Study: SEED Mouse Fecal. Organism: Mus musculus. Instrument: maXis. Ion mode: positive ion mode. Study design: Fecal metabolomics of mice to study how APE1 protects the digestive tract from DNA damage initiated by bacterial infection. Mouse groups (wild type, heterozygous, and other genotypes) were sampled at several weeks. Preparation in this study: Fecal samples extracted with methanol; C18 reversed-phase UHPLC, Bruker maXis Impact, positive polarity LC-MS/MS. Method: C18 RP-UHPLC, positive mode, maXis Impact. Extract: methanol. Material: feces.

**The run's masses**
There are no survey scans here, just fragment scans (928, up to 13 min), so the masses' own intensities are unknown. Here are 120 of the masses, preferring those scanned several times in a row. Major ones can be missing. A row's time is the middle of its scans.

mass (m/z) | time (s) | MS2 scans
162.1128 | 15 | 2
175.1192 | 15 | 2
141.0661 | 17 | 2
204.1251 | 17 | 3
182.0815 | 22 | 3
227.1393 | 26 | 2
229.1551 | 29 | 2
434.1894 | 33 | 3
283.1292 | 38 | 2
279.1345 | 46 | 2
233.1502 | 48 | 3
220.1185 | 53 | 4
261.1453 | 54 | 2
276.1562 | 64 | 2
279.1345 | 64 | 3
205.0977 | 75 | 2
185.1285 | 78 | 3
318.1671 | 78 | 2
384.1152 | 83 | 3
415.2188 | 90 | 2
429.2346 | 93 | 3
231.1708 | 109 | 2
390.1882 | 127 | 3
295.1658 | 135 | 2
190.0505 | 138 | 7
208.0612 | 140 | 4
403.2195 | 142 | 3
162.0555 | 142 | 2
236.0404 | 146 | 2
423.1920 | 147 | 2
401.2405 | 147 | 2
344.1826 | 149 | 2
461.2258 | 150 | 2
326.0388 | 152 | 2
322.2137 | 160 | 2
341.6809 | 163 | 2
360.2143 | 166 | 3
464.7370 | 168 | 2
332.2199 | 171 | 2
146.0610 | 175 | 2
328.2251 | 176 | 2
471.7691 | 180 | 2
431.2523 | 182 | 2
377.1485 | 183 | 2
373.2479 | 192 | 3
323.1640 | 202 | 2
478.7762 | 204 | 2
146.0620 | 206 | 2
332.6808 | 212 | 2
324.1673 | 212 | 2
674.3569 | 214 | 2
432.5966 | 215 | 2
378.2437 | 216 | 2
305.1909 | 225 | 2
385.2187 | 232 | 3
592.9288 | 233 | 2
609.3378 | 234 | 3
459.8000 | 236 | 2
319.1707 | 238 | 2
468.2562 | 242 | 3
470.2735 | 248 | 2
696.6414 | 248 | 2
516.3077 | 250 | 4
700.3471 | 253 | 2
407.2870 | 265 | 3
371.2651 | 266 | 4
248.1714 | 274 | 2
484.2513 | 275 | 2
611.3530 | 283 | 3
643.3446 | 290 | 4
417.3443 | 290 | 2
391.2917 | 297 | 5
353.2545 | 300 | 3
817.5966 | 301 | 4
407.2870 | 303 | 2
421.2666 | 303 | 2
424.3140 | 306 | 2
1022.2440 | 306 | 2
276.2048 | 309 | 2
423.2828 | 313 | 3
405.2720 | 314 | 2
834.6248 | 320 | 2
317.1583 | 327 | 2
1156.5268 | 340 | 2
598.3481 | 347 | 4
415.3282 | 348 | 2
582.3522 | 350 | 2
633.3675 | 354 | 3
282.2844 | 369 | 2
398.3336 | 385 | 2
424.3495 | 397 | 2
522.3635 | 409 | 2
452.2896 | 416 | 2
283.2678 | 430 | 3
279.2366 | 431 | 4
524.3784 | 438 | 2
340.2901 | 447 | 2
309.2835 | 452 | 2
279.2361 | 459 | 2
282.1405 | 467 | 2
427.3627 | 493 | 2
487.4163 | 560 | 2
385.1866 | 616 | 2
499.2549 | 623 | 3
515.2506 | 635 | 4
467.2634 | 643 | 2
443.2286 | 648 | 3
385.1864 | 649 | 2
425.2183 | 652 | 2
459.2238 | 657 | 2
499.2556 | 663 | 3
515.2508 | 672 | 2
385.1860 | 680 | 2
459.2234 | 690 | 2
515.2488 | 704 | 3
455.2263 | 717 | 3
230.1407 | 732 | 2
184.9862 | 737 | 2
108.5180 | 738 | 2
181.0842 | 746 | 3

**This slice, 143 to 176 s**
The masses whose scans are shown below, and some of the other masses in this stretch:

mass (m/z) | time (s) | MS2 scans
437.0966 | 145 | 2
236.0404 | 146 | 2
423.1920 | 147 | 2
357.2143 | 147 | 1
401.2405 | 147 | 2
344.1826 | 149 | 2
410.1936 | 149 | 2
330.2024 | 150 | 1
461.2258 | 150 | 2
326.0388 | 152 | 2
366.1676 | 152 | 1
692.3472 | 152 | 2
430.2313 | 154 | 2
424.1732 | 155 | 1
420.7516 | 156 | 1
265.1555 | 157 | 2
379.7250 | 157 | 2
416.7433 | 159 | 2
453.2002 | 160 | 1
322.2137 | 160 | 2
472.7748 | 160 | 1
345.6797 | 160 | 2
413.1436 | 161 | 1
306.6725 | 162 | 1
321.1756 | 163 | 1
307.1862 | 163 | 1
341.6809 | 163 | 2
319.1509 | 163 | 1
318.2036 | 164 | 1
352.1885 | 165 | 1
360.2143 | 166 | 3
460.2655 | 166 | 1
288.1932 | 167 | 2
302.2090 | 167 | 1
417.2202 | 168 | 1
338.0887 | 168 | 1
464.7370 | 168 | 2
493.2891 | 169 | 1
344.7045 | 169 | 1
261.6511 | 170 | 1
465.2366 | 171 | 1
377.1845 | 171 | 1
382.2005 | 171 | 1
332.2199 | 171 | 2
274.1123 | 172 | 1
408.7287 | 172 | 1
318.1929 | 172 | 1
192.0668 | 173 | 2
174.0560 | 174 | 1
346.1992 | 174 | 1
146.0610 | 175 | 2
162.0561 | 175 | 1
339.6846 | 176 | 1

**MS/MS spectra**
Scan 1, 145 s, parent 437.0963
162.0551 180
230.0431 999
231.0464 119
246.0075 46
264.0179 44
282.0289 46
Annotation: Tentative composition C20H18N2NaO8+. Confidence 0.87.
Assigned peaks:
- 230.0431: C10H9NNaO4+

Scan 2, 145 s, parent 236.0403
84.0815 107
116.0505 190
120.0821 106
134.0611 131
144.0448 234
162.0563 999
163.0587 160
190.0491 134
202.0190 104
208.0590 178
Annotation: Formula candidates: C11H10NO3S+, score 0.31. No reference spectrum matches.

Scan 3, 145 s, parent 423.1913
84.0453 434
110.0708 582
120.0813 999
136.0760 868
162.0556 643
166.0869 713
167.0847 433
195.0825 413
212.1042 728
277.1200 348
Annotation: Fragments with one fitting formula: 84.0453 C4H6NO+. Possible markers: 84.0453 (glutamate or glutamine fragment). Formula candidates: C19H27N4O7+, score 0.12. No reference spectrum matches.

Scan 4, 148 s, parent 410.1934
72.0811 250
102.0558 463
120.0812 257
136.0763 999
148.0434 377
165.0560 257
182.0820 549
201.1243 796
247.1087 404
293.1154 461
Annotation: [M+H]+ of C19H27N3O7; a weak lead is Glu-Val-Tyr, CC(C)C(NC(=O)C(N)CCC(=O)O)C(=O)NC(Cc1ccc(O)cc1)C(=O)O or something close to it. Confidence 0.52.
Candidates for C19H27N3O7 [M+H]+, with the chance of each:
- 8% Glu-Val-Tyr, CC(C)C(NC(=O)C(N)CCC(=O)O)C(=O)NC(Cc1ccc(O)cc1)C(=O)O
- 5% Val-Glu-Tyr, CC(C)C(N)C(=O)NC(CCC(=O)O)C(=O)NC(Cc1ccc(O)cc1)C(=O)O
- 87% none of these
Assigned peaks:
- 72.0811: C4H10N+
- 102.0558: C4H8NO2+
- 120.0812: C8H10N+
- 136.0763: C8H10NO+
- 165.0560: C9H9O3+
- 182.0820: C9H12NO3+
- 201.1243: C9H17N2O3+
- 247.1087: C13H15N2O3+ loss of C6H13NO4
- 293.1154: C14H17N2O5+ loss of C5H11NO2

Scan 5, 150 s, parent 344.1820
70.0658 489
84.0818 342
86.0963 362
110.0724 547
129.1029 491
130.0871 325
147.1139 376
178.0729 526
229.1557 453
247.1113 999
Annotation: Tentative composition C15H26N3O6+. Another ion of the same compound would help confirm this. Confidence 0.64.
Assigned peaks:
- 70.0658: C4H8N+
- 84.0818: C5H10N+
- 86.0963: C5H12N+
- 110.0724: C5H8N3+
- 129.1029: C6H13N2O+
- 130.0871: C6H12NO2+
- 147.1139: C6H15N2O2+ loss of C9H11NO4
- 178.0729: C6H12NO5+ loss of C9H14N2O
- 229.1557: C11H21N2O3+ loss of C4H5NO3
- 247.1113: C13H15N2O3+

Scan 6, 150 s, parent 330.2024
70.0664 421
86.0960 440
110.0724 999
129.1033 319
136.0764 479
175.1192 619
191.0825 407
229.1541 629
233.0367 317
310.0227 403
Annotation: Likely formula C15H27N3O5 ([M+H]+, ion C15H28N3O5+). This scan alone may not settle the call. Confidence 0.87.
Assigned peaks:
- 70.0664: C4H8N+
- 86.0960: C5H12N+
- 110.0724: C5H8N3+
- 129.1033: C6H13N2O+
- 136.0764: C8H10NO+ loss of C7H18N2O4
- 229.1541: C11H21N2O3+ loss of C4H7NO2

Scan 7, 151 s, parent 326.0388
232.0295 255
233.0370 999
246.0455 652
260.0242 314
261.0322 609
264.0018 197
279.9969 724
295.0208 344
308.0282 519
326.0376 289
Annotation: Likely Urothion, CSc1c(C(O)CO)sc2nc3nc(N)[nH]c(=O)c3nc12 (C11H11N5O3S2, [M+H]+). Confidence 0.79.
Candidates for C11H11N5O3S2 [M+H]+, with the chance of each:
- 79% Urothion, CSc1c(C(O)CO)sc2nc3nc(N)[nH]c(=O)c3nc12
- 21% none of these
Assigned peaks:
- 232.0295: C9H6N5OS+ loss of C2H6O2S
- 246.0455: C10H8N5OS+ loss of CH4O2S
- 260.0242: C10H6N5O2S+
- 264.0018: C9H6N5OS2+ loss of C2H6O2
- 279.9969: C9H6N5O2S2+ loss of C2H6O
- 308.0282: C11H10N5O2S2+ loss of H2O
- 326.0376: precursor

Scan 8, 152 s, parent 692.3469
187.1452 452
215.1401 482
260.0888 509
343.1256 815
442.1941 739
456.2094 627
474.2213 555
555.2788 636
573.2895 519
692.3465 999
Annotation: No formula scored well. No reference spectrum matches.

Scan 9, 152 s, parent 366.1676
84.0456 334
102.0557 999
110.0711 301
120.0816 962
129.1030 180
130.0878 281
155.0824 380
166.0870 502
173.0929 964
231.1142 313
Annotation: [M+H]+ of C17H23N3O6; a weak lead is Glu-Ala-Phe, CC(NC(=O)C(N)CCC(=O)O)C(=O)NC(Cc1ccccc1)C(=O)O or something close to it. Confidence 0.52.
Candidates for C17H23N3O6 [M+H]+, with the chance of each:
- 18% Glu-Ala-Phe, CC(NC(=O)C(N)CCC(=O)O)C(=O)NC(Cc1ccccc1)C(=O)O
- 9% Ala-Glu-Phe, CC(N)C(=O)NC(CCC(=O)O)C(=O)NC(Cc1ccccc1)C(=O)O
- 73% none of these
Assigned peaks:
- 84.0456: C4H6NO+
- 102.0557: C4H8NO2+
- 110.0711: C5H8N3+
- 120.0816: C8H10N+
- 129.1030: C6H13N2O+
- 130.0878: C6H12NO2+
- 155.0824: C7H11N2O2+
- 166.0870: C9H12NO2+
- 173.0929: C7H13N2O3+ loss of C10H11NO3
- 231.1142: C13H15N2O2+ loss of C4H9NO4

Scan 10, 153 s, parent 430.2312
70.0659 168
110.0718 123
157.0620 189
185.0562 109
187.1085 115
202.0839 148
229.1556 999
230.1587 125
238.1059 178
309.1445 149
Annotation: Likely formula C18H31N5O7 ([M+H]+, ion C18H32N5O7+). Confidence 0.78.
Assigned peaks:
- 70.0659: C4H8N+
- 110.0718: C5H8N3+
- 157.0620: C6H9N2O3+
- 185.0562: C7H9N2O4+
- 187.1085: C8H15N2O3+
- 202.0839: C7H12N3O4+
- 229.1556: C11H21N2O3+

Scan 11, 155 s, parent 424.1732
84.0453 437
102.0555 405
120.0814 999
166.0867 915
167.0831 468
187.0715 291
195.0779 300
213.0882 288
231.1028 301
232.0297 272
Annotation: Tentative composition C19H26N3O8+. Confidence 0.65.
Candidates for C19H25N3O8 [M+H]+, with the chance of each:
- 15% Glu-Glu-Phe, NC(CCC(=O)O)C(=O)NC(CCC(=O)O)C(=O)NC(Cc1ccccc1)C(=O)O
- 6% NC(CCC(=O)O)C(=O)NC(CCC(=O)NC(Cc1ccccc1)C(=O)O)C(=O)O
- 4% Phe-Glu-Glu, NC(Cc1ccccc1)C(=O)NC(CCC(=O)O)C(=O)NC(CCC(=O)O)C(=O)O
- 3% CC(C(=O)O)C(NC(=O)C(N)CCC(=O)O)C(=O)NC(Cc1ccccc1)C(=O)O (in silico)
- 72% none of these
Assigned peaks:
- 84.0453: C4H6NO+
- 102.0555: C4H8NO2+
- 120.0814: C8H10N+
- 166.0867: C9H12NO2+
- 167.0831: C8H11N2O2+
- 187.0715: C7H11N2O4+
- 195.0779: C9H11N2O3+
- 213.0882: C9H13N2O4+
- 231.1028: C14H15O3+ loss of C5H11N3O5

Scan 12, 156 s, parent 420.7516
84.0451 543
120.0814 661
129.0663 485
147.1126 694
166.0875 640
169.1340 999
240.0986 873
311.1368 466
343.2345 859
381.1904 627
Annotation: No formula scored well. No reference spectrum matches.

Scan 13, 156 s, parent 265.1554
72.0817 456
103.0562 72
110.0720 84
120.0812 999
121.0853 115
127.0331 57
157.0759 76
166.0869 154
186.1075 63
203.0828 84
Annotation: Likely formula C14H20N2O3 ([M+H]+, ion C14H21N2O3+). Confidence 0.95.
Candidates for C14H20N2O3 [M+H]+, with the chance of each:
- 10% Valylphenylalanine, CC(C)C(N)C(=O)NC(Cc1ccccc1)C(=O)O
- 90% none of these
Assigned peaks:
- 72.0817: C4H10N+ loss of C10H11NO3
- 103.0562: C8H7+ loss of C6H14N2O3
- 120.0812: C8H10N+ loss of C6H11NO3
- 166.0869: C9H12NO2+ loss of C5H9NO
- 203.0828: C11H11N2O2+

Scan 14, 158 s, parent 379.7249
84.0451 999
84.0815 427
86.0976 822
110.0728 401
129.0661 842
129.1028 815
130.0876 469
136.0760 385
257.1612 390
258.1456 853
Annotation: Fragments with one fitting formula: 86.0976 C5H12N+, 84.0815 C5H10N+. Possible markers: 86.0976 (leucine or isoleucine immonium), 84.0815 (lysine or pipecolate immonium). No formula scored well. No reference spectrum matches.

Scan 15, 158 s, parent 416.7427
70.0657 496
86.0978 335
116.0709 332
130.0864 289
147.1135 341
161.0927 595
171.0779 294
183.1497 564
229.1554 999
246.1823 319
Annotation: Fragments with one fitting formula: 116.0709 C5H10NO2+, 86.0978 C5H12N+, 70.0657 C4H8N+. Possible markers: 86.0978 (leucine or isoleucine immonium), 70.0657 (proline immonium). No formula scored well. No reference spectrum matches.

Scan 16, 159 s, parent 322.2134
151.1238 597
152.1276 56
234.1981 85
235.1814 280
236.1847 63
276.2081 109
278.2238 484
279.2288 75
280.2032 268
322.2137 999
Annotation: Composition C17H28N3O3+; not identified further. This scan alone may not settle the call. Confidence 0.90.
Assigned peaks:
- 151.1238: C9H15N2+ loss of C8H13NO3
- 234.1981: C14H24N3+ loss of C3H4O3
- 235.1814: C14H23N2O+ loss of C3H5NO2
- 276.2081: C16H26N3O+ loss of CH2O2
- 278.2238: C16H28N3O+ loss of CO2
- 280.2032: C15H26N3O2+ loss of C2H2O
- 322.2137: precursor

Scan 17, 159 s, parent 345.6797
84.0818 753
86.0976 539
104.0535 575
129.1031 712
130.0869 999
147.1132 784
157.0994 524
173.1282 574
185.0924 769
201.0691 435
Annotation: Fragments with one fitting formula: 86.0976 C5H12N+, 84.0818 C5H10N+. Possible markers: 86.0976 (leucine or isoleucine immonium), 84.0818 (lysine or pipecolate immonium). No formula scored well. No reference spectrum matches.

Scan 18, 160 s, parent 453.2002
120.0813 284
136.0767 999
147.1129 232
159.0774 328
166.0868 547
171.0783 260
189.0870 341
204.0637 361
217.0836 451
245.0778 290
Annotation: No formula scored well. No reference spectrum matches.

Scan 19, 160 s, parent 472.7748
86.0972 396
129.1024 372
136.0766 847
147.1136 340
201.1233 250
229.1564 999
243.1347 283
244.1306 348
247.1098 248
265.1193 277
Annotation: Fragments with one fitting formula: 86.0972 C5H12N+. Possible markers: 86.0972 (leucine or isoleucine immonium). No formula scored well. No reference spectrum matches.

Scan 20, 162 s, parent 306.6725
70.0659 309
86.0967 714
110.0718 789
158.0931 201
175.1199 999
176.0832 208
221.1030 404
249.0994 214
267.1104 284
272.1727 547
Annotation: Fragments with one fitting formula: 86.0967 C5H12N+, 70.0659 C4H8N+. Possible markers: 86.0967 (leucine or isoleucine immonium), 70.0659 (proline immonium). No formula scored well. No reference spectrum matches.

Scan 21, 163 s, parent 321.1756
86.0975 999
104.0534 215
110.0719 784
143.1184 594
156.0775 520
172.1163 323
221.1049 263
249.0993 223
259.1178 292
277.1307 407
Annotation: Fragments with one fitting formula: 86.0975 C5H12N+. Possible markers: 86.0975 (leucine or isoleucine immonium). No formula scored well. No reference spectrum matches.

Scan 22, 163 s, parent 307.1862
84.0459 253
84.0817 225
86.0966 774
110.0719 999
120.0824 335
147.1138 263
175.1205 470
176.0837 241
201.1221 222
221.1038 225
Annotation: Fragments with one fitting formula: 86.0966 C5H12N+, 84.0817 C5H10N+, 84.0459 C4H6NO+. Possible markers: 86.0966 (leucine or isoleucine immonium), 84.0817 (lysine or pipecolate immonium), 84.0459 (glutamate or glutamine fragment). Formula candidates: C13H27N2O6+, score 0.13. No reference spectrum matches.

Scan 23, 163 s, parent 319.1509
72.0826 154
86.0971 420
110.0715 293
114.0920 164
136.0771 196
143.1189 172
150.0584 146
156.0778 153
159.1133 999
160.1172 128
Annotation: Tentative composition C14H19N6O3+. This scan alone may not settle the call. Confidence 0.70.
Assigned peaks:
- 72.0826: C4H10N+
- 86.0971: C5H12N+
- 110.0715: C5H8N3+
- 114.0920: C6H12NO+
- 136.0771: C8H10NO+ loss of C6H9N5O2
- 143.1189: C7H15N2O+ loss of C7H4N4O2
- 156.0778: C6H10N3O2+ loss of C8H9N3O
- 159.1133: C7H15N2O2+ loss of C7H4N4O

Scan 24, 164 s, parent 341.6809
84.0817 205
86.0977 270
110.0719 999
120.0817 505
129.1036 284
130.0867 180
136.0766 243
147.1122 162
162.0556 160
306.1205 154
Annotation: Fragments with one fitting formula: 86.0977 C5H12N+, 84.0817 C5H10N+. Possible markers: 86.0977 (leucine or isoleucine immonium), 84.0817 (lysine or pipecolate immonium). No formula scored well. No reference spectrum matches.

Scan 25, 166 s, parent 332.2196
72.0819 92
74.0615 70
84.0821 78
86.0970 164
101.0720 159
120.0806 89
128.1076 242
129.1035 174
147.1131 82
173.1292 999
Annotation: Likely formula C15H29N3O5 ([M+H]+, ion C15H30N3O5+). Confidence 0.97.
Candidates for C15H29N3O5 [M+H]+, with the chance of each:
- 19% Thr-Val-Ile, CCC(C)C(NC(=O)C(NC(=O)C(N)C(C)O)C(C)C)C(=O)O
- 17% Thr-Val-Leu, CC(C)CC(NC(=O)C(NC(=O)C(N)C(C)O)C(C)C)C(=O)O
- 64% none of these
Assigned peaks:
- 72.0819: C4H10N+
- 74.0615: C3H8NO+
- 84.0821: C5H10N+
- 86.0970: C5H12N+
- 101.0720: C4H9N2O+
- 120.0806: C8H10N+
- 128.1076: C7H14NO+
- 129.1035: C6H13N2O+
- 147.1131: C6H15N2O2+ loss of C9H15NO3
- 173.1292: C8H17N2O2+ loss of C7H13NO3

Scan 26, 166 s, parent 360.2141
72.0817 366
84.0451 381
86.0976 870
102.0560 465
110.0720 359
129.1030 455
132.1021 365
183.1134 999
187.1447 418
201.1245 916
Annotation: [M+H]+ of C16H29N3O6; a weak lead is Glu-Leu-Val, CC(C)CC(NC(=O)C(N)CCC(=O)O)C(=O)NC(C(=O)O)C(C)C or something close to it. Confidence 0.51.
Assigned peaks:
- 72.0817: C4H10N+
- 84.0451: C4H6NO+
- 86.0976: C5H12N+
- 102.0560: C4H8NO2+
- 110.0720: C5H8N3+
- 129.1030: C6H13N2O+
- 132.1021: C6H14NO2+
- 183.1134: C9H15N2O2+ loss of C7H15NO4
- 187.1447: C9H19N2O2+ loss of C7H11NO4
- 201.1245: C9H17N2O3+ loss of C7H13NO3

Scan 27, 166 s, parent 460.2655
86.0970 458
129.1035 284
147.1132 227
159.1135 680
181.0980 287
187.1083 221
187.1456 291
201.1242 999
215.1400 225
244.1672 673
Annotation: Fragments with one fitting formula: 86.0970 C5H12N+. Possible markers: 86.0970 (leucine or isoleucine immonium). No formula scored well. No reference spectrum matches.

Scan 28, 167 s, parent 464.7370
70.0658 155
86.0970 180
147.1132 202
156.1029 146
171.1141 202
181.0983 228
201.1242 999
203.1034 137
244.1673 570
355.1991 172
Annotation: Fragments with one fitting formula: 86.0970 C5H12N+, 70.0658 C4H8N+. Possible markers: 86.0970 (leucine or isoleucine immonium), 70.0658 (proline immonium). No formula scored well. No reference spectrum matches.

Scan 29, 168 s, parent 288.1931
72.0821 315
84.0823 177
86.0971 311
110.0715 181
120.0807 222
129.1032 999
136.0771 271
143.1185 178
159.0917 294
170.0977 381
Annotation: Likely formula C13H25N3O4 ([M+H]+, ion C13H26N3O4+). Confidence 0.88.
Assigned peaks:
- 72.0821: C4H10N+
- 84.0823: C5H10N+
- 86.0971: C5H12N+
- 110.0715: C5H8N3+ loss of C8H18O4
- 120.0807: C8H10N+
- 129.1032: C6H13N2O+ loss of C7H13NO3
- 136.0771: C8H10NO+
- 143.1185: C7H15N2O+ loss of C6H11NO3
- 159.0917: C10H11N2+
- 170.0977: C12H12N+

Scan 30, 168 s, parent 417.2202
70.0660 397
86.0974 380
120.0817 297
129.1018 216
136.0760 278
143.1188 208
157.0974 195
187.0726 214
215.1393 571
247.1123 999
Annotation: Fragments with one fitting formula: 86.0974 C5H12N+, 70.0660 C4H8N+. Possible markers: 86.0974 (leucine or isoleucine immonium), 70.0660 (proline immonium). Formula candidates: C26H29N2O3+, score 0.18. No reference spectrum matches.

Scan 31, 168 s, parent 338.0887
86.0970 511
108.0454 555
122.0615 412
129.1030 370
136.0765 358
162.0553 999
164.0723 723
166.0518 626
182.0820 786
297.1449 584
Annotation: Likely formula C15H15NO8 ([M+H]+, ion C15H16NO8+). This scan alone may not settle the call. Confidence 0.88.
Assigned peaks:
- 108.0454: C6H6NO+
- 122.0615: C7H8NO+
- 136.0765: C8H10NO+
- 162.0553: C9H8NO2+ loss of C6H8O6
- 164.0723: C9H10NO2+ loss of C6H6O6
- 166.0518: C8H8NO3+ loss of C7H8O5
- 182.0820: C9H12NO3+ loss of C6H4O5

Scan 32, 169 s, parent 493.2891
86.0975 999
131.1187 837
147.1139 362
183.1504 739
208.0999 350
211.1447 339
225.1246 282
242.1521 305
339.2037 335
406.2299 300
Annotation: Fragments with one fitting formula: 86.0975 C5H12N+. Possible markers: 86.0975 (leucine or isoleucine immonium). No formula scored well. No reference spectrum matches.

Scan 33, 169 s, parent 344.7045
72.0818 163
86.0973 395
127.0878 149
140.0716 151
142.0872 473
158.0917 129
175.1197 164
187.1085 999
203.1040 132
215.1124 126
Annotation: Fragments with one fitting formula: 86.0973 C5H12N+, 72.0818 C4H10N+. Possible markers: 86.0973 (leucine or isoleucine immonium). No formula scored well. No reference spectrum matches.

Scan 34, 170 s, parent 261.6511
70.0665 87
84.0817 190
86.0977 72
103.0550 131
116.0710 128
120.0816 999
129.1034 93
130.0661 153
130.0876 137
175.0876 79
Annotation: No formula scored well. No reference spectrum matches.

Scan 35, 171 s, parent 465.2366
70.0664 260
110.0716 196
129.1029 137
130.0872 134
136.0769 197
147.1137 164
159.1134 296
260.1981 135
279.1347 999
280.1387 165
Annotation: Tentative composition C20H34N4NaO7+. Another ion of the same compound would help confirm this. Confidence 0.72.
Assigned peaks:
- 70.0664: C4H8N+
- 110.0716: C5H8N3+
- 129.1029: C6H13N2O+
- 130.0872: C6H12NO2+
- 136.0769: C8H10NO+

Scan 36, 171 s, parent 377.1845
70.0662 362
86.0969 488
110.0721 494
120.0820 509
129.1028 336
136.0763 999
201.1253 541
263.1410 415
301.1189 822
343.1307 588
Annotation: Fragments with one fitting formula: 86.0969 C5H12N+, 70.0662 C4H8N+. Possible markers: 86.0969 (leucine or isoleucine immonium), 70.0662 (proline immonium). Formula candidates: C18H25N4O5+, score 0.10. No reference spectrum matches.

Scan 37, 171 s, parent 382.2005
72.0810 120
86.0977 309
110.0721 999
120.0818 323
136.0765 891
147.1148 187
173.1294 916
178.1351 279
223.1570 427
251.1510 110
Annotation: [M+H]+ of C18H27N3O6; a weak lead is Leu-Tyr-Ser, CC(C)CC(N)C(=O)NC(Cc1ccc(O)cc1)C(=O)NC(CO)C(=O)O or something close to it. Confidence 0.51.
Assigned peaks:
- 72.0810: C4H10N+
- 86.0977: C5H12N+
- 110.0721: C5H8N3+
- 120.0818: C8H10N+
- 136.0765: C8H10NO+
- 147.1148: C6H15N2O2+
- 173.1294: C8H17N2O2+
- 178.1351: C10H16N3+
- 223.1570: C10H23O5+ loss of C8H5N3O
- 251.1510: C11H23O6+ loss of C7H5N3

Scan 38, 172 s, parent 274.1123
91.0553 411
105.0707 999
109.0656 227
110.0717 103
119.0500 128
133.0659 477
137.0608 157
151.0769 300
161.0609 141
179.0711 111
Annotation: Formula candidates: C12H20NO4S+, score 0.58. The first would be C12H19NO4S as [M+H]+. Assuming C12H20NO4S+: assigned ions: 179.0711 C10H11O3+, 161.0609 C10H9O2+, 151.0769 C9H11O2+, 137.0608 C8H9O2+, 133.0659 C9H9O+, 119.0500 C8H7O+, 109.0656 C7H9O+, 105.0707 C8H9+, 91.0553 C7H7+. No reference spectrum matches.

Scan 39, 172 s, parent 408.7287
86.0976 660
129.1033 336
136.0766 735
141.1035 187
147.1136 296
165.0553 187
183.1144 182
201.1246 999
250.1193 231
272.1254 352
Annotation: Fragments with one fitting formula: 86.0976 C5H12N+. Possible markers: 86.0976 (leucine or isoleucine immonium). No formula scored well. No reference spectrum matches.

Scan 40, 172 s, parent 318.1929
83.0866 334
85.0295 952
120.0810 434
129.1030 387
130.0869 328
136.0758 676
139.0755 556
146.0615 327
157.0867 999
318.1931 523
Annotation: Tentatively the lipid CAR 8:1;O2 (C15H27NO6, [M+H]+). Confidence 0.59.
Assigned peaks:
- 83.0866: C6H11+
- 85.0295: C4H5O2+
- 120.0810: C8H10N+
- 130.0869: C6H12NO2+ loss of C9H16O4
- 136.0758: C8H10NO+
- 139.0755: C8H11O2+ loss of C7H17NO4
- 146.0615: C9H8NO+
- 157.0867: C8H13O3+ loss of C7H15NO3
- 318.1931: precursor

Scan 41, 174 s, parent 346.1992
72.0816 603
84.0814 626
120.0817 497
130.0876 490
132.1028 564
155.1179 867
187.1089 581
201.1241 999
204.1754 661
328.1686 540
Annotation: Likely formula C15H27N3O6 ([M+H]+, ion C15H28N3O6+). This scan alone may not settle the call. Confidence 0.82.
Assigned peaks:
- 72.0816: C4H10N+
- 84.0814: C5H10N+
- 120.0817: C8H10N+
- 130.0876: C6H12NO2+
- 132.1028: C6H14NO2+
- 155.1179: C8H15N2O+ loss of C7H13NO5
- 187.1089: C8H15N2O3+ loss of C7H13NO3
- 201.1241: C9H17N2O3+ loss of C6H11NO3
- 204.1754: C14H22N+ loss of CH6N2O6

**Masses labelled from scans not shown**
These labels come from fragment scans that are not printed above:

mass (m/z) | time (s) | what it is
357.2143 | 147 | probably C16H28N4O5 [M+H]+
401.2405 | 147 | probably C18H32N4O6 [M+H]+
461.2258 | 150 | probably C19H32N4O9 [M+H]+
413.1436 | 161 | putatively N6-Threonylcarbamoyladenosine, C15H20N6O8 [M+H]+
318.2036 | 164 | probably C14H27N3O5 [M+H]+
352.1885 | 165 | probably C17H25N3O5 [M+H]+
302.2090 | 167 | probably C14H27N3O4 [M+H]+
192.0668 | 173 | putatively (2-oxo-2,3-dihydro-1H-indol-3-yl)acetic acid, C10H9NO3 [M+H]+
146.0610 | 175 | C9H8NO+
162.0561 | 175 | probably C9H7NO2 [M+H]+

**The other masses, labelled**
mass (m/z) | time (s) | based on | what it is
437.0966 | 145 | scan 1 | tentatively C20H18N2NaO8+
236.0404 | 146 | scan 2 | unknown
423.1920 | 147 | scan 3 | unknown
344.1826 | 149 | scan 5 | tentatively C15H26N3O6+
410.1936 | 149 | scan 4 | tentatively Glu-Val-Tyr or an isomer, C19H27N3O7 [M+H]+
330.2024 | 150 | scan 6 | probably C15H27N3O5 [M+H]+
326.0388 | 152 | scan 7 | likely Urothion, C11H11N5O3S2 [M+H]+
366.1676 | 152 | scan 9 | tentatively Glu-Ala-Phe or an isomer, C17H23N3O6 [M+H]+
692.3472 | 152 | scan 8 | unknown
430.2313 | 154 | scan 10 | probably C18H31N5O7 [M+H]+
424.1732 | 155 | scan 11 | tentatively C19H26N3O8+
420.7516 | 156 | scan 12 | unknown
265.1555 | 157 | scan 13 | probably C14H20N2O3 [M+H]+
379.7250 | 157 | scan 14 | unknown
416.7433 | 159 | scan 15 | unknown
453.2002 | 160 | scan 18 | unknown
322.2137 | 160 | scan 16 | probably C17H28N3O3+
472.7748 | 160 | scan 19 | unknown
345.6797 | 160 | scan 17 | unknown
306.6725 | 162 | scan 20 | unknown
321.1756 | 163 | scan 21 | unknown
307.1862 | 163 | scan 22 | unknown
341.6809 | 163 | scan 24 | unknown
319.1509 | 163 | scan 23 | tentatively C14H19N6O3+
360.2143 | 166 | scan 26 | tentatively Glu-Leu-Val or an isomer, C16H29N3O6 [M+H]+
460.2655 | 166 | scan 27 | unknown
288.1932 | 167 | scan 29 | probably C13H25N3O4 [M+H]+
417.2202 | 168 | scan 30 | unknown
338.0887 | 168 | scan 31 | probably C15H15NO8 [M+H]+
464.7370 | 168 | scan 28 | unknown
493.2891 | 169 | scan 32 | unknown
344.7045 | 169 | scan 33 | unknown
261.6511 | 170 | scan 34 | unknown
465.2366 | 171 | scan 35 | tentatively C20H34N4NaO7+
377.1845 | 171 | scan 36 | unknown
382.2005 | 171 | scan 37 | tentatively Leu-Tyr-Ser or an isomer, C18H27N3O6 [M+H]+
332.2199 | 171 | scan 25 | probably C15H29N3O5 [M+H]+
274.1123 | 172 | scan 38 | unknown
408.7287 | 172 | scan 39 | unknown
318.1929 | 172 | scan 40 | tentatively CAR 8:1;O2, C15H27NO6 [M+H]+
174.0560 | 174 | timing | probably [M+H-H2O]+ of the molecule that gives 192.0668 (putatively (2-oxo-2,3-dihydro-1H-indol-3-yl)acetic acid)
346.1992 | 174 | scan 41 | probably C15H27N3O6 [M+H]+
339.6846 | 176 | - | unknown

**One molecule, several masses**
- At 173 s, 2 masses probably come from one molecule, putatively (2-oxo-2,3-dihydro-1H-indol-3-yl)acetic acid (C10H9NO3): 192.0668 [M+H]+ and 174.0560 [M+H-H2O]+.